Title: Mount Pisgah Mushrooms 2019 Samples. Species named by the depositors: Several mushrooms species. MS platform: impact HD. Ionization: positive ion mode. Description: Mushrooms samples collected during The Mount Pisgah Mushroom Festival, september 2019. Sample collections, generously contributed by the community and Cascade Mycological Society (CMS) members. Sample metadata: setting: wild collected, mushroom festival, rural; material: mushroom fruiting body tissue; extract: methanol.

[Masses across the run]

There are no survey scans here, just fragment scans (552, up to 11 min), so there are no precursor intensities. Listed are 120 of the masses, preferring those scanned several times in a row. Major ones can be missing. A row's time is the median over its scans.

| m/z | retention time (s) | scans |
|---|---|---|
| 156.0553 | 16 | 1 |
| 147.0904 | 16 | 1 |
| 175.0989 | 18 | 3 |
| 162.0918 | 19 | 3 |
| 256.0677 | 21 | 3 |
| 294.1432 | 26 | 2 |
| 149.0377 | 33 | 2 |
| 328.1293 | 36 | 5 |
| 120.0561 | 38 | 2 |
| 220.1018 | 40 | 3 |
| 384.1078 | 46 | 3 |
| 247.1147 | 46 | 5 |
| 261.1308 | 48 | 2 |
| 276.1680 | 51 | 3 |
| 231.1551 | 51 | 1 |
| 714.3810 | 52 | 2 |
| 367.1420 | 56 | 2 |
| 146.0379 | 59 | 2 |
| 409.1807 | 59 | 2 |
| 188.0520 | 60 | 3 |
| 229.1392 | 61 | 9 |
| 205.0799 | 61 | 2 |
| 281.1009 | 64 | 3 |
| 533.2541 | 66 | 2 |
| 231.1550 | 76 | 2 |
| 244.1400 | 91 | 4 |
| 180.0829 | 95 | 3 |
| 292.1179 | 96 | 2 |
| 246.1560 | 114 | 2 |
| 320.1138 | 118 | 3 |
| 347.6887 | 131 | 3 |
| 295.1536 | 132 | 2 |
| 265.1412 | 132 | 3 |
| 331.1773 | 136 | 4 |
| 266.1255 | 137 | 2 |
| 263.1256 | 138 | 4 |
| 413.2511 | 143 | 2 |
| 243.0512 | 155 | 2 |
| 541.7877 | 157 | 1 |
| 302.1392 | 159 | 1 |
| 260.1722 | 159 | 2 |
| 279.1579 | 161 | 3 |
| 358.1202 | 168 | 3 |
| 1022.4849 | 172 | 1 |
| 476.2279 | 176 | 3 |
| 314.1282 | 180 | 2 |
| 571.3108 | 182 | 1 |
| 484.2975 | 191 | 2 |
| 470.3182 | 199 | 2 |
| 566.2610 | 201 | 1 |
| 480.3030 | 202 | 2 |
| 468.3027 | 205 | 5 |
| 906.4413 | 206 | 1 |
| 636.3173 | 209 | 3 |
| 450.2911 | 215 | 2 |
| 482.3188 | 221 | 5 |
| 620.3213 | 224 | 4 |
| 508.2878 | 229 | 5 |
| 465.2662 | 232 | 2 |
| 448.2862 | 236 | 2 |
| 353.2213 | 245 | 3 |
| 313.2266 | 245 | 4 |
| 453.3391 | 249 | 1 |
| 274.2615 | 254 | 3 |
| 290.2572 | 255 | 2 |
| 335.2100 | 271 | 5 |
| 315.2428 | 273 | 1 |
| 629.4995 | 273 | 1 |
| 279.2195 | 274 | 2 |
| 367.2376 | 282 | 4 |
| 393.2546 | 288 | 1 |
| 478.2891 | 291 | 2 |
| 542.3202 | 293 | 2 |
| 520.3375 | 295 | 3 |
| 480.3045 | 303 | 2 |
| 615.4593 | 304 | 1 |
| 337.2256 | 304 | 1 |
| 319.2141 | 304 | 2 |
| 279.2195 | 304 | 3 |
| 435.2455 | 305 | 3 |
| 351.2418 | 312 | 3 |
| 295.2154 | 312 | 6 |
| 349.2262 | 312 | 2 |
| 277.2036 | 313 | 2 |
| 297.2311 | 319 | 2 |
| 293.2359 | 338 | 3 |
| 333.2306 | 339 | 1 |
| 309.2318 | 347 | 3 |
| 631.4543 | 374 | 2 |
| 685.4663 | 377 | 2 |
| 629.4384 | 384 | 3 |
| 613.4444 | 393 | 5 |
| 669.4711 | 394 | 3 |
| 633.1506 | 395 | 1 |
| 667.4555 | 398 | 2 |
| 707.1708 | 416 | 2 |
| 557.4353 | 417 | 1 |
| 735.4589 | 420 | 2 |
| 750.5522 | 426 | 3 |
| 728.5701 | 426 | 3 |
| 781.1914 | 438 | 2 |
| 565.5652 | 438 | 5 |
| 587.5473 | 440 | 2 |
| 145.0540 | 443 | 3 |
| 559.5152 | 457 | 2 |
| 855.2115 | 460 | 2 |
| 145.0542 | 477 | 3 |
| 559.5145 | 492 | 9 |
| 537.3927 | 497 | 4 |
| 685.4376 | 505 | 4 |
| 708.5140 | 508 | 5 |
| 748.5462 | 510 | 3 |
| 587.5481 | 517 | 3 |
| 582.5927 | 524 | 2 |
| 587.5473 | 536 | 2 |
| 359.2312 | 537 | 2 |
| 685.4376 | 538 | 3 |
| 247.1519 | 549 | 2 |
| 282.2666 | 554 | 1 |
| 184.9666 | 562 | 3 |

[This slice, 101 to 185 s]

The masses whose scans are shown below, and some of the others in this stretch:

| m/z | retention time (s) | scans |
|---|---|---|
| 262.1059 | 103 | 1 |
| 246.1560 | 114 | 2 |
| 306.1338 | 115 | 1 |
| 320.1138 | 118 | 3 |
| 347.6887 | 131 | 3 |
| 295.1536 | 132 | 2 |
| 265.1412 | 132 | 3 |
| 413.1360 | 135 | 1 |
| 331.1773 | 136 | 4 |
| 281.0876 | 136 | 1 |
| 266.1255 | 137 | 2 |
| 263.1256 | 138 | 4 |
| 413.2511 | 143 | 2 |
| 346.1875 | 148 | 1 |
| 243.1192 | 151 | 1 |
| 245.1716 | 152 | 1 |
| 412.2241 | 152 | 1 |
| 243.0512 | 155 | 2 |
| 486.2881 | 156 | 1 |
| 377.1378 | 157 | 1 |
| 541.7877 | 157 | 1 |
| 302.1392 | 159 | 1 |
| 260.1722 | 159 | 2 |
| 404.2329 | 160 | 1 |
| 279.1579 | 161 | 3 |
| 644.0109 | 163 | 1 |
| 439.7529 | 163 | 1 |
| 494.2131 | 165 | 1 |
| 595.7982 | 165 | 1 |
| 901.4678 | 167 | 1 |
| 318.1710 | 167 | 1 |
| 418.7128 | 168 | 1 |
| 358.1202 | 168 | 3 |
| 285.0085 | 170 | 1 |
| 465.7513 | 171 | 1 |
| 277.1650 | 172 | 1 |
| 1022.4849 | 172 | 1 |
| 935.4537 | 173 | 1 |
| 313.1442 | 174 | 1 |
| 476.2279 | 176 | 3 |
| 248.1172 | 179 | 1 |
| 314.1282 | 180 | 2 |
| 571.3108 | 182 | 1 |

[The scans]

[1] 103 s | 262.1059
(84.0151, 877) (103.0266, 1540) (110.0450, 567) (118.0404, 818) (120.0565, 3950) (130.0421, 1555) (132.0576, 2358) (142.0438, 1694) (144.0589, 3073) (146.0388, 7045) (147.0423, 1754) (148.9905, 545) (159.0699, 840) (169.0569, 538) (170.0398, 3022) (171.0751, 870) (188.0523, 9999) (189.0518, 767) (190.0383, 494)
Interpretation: Tentative composition C10H12N7O2+. Some main peaks are unassigned, so the spectrum may be mixed.

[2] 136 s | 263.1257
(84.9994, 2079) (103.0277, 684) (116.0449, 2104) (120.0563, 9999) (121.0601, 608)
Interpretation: No confident formula. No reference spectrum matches.

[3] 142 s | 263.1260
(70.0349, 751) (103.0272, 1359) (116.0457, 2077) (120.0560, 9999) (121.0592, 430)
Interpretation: No confident formula. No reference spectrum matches.

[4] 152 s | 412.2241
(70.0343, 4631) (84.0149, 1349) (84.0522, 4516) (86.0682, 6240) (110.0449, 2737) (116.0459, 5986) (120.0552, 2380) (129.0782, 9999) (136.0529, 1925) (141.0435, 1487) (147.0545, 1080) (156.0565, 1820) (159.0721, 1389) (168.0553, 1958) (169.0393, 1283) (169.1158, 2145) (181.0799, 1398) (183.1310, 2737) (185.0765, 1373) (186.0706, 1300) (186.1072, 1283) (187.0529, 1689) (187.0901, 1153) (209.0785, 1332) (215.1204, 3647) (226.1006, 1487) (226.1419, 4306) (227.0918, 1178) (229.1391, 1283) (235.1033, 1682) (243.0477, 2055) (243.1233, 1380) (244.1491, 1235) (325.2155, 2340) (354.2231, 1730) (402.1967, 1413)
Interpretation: Fragments with one fitting formula: 168.0553 C10H6N3+, 120.0552 C6H6N3+. No confident formula. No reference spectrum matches.

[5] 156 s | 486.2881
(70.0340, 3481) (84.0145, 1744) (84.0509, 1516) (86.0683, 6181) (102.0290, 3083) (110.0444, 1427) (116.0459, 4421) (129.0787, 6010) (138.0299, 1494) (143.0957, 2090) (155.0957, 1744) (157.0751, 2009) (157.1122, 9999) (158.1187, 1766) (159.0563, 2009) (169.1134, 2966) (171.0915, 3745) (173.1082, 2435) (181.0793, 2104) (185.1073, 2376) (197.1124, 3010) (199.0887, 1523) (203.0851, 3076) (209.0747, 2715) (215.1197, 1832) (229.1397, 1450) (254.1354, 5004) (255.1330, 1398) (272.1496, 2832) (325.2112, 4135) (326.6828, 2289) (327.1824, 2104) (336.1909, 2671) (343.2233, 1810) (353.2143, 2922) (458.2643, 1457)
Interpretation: Fragments with one fitting formula: 171.0915 C11H11N2+, 157.0751 C10H9N2+. No confident formula. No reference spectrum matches.

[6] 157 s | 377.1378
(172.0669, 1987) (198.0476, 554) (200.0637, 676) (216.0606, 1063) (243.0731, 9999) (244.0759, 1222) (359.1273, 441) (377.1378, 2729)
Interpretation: Ranked ion formulas (unconfirmed): C15H25N2O7S+ 0.21. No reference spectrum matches.

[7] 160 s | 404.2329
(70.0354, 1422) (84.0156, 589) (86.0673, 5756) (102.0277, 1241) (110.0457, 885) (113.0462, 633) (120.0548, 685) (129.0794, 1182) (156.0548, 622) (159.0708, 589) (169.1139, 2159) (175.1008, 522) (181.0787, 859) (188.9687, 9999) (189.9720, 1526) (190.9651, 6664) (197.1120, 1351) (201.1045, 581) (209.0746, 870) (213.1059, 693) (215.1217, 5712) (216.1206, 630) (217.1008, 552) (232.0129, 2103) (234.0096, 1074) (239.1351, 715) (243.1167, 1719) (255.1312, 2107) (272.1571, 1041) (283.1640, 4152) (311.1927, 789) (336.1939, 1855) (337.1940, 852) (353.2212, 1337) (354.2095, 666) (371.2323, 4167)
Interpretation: Fragments with one fitting formula: 156.0548 C9H6N3+, 120.0548 C6H6N3+. No confident formula. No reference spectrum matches.

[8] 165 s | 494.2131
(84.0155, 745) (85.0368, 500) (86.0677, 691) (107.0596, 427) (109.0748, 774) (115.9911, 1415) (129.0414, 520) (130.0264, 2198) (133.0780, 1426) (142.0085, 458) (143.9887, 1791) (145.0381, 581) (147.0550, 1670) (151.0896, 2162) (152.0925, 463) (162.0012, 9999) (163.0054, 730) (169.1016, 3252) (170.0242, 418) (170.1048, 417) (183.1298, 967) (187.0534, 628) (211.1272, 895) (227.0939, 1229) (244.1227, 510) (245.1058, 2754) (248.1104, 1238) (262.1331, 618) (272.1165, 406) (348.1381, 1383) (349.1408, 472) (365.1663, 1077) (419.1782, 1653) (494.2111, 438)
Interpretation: Precursor loses C2H5NO2 to 419.1782. Fragments with one fitting formula: 169.1016 C13H13+. No confident formula. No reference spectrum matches.

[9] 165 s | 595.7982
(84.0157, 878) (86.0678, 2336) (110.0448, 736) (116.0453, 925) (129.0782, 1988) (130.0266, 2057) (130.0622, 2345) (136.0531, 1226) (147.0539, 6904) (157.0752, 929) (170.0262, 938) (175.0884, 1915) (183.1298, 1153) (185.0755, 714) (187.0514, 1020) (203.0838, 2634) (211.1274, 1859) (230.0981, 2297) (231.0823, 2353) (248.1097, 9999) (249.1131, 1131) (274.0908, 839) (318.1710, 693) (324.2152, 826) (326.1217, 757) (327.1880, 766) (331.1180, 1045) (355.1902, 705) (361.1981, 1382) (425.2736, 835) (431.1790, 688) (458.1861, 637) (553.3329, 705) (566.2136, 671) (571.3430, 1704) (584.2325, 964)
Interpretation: Fragments with one fitting formula: 157.0752 C10H9N2+. No confident formula. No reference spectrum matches.

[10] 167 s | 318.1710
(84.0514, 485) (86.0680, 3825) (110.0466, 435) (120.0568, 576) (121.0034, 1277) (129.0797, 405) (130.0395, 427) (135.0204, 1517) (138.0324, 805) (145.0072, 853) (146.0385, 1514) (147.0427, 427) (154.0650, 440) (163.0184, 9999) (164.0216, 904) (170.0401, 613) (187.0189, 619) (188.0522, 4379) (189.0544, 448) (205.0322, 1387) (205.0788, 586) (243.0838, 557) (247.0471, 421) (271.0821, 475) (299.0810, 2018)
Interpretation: Tentative composition C18H24NO4+. This scan alone may not settle the call. Some main peaks are unassigned, so the spectrum may be mixed.

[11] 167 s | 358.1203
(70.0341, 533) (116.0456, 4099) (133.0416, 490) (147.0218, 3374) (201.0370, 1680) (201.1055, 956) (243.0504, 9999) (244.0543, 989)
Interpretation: Tentative composition C21H16N3O3+. This scan alone may not settle the call. Some main peaks are unassigned, so the spectrum may be mixed.

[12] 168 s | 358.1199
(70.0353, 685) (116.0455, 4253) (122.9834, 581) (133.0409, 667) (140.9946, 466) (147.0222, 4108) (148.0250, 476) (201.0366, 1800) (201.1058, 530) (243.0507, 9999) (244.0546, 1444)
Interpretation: Tentative composition C21H16N3O3+. This scan alone may not settle the call. Some main peaks are unassigned, so the spectrum may be mixed.

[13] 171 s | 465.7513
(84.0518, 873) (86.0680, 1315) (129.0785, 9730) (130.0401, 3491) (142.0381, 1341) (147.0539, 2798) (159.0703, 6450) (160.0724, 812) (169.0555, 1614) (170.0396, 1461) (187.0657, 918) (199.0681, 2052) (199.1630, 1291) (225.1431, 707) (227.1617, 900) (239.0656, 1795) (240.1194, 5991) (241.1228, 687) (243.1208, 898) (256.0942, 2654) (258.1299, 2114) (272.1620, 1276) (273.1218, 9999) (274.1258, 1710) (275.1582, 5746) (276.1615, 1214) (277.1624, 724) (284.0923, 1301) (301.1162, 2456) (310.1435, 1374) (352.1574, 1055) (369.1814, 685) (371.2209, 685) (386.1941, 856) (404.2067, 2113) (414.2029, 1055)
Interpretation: No confident formula. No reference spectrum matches.

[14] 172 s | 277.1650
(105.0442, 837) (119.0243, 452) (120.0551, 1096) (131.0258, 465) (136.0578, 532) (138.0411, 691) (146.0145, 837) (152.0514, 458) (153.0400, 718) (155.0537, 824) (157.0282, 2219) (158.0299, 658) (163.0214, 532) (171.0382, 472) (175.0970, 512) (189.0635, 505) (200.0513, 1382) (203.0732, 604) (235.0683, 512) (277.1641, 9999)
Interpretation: Fragments with one fitting formula: 120.0551 C6H6N3+, 105.0442 C6H5N2+. No confident formula. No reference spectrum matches.

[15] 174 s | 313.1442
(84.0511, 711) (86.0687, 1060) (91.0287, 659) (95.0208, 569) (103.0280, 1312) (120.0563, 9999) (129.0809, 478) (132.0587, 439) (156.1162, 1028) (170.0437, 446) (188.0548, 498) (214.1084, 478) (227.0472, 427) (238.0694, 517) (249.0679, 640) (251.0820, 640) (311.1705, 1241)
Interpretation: Tentative composition C19H21O4+. This ion alone may not settle the call. Estimated probability 0.63.
Peaks: 120.0563 C8H8O+•

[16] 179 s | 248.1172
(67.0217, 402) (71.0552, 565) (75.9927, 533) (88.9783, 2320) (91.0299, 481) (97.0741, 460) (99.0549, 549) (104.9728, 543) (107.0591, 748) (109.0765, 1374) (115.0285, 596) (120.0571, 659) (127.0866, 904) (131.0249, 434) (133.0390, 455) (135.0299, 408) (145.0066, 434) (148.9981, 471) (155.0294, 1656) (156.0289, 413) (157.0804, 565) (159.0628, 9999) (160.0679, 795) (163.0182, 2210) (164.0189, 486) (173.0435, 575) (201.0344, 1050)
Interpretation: Fragments with one fitting formula: 127.0866 C6H11N2O+, 109.0765 C6H9N2+, 99.0549 C4H7N2O+. No confident formula. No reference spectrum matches.

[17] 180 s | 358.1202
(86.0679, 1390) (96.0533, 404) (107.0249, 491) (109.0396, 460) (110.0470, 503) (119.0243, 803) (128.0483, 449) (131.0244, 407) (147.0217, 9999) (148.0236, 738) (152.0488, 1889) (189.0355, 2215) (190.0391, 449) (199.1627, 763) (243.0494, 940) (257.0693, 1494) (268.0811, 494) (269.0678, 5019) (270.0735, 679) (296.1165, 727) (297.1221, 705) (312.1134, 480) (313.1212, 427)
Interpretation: Tentative composition C21H16N3O3+. This scan alone may not settle the call.

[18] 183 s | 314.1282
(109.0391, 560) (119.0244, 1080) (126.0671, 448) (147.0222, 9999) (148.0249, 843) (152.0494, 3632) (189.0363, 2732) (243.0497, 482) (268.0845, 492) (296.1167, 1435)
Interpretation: Precursor loses H2O to 296.1167. Fragments with one fitting formula: 109.0391 C5H5N2O+. No confident formula. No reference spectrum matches.

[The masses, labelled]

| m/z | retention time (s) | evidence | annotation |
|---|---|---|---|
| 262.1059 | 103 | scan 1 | tentatively C10H12N7O2+ (the spectrum may be mixed) |
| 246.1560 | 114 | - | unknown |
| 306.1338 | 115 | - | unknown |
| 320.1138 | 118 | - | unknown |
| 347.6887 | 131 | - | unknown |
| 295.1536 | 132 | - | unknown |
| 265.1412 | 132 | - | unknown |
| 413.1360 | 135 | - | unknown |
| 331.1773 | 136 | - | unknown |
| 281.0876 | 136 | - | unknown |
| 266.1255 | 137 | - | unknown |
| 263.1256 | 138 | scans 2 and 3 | unknown |
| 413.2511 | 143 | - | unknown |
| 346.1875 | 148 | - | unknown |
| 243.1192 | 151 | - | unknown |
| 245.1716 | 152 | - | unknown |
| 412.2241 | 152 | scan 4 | unknown |
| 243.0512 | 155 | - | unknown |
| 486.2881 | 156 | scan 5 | unknown |
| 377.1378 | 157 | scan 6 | unknown |
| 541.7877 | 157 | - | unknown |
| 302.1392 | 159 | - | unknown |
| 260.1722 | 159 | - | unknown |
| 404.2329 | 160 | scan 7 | unknown |
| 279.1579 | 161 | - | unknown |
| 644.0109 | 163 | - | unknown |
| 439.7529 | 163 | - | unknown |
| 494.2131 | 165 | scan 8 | unknown |
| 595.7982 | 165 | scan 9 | unknown |
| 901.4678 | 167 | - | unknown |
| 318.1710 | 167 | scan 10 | tentatively C18H24NO4+ (the spectrum may be mixed) |
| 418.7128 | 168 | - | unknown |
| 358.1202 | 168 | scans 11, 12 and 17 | tentatively C21H16N3O3+ (the spectrum may be mixed) |
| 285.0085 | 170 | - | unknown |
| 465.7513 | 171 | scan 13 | unknown |
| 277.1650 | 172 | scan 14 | unknown |
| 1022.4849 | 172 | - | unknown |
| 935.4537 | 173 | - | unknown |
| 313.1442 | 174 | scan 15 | tentatively C19H21O4+ |
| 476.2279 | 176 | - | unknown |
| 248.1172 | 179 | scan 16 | unknown |
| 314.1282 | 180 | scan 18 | unknown |
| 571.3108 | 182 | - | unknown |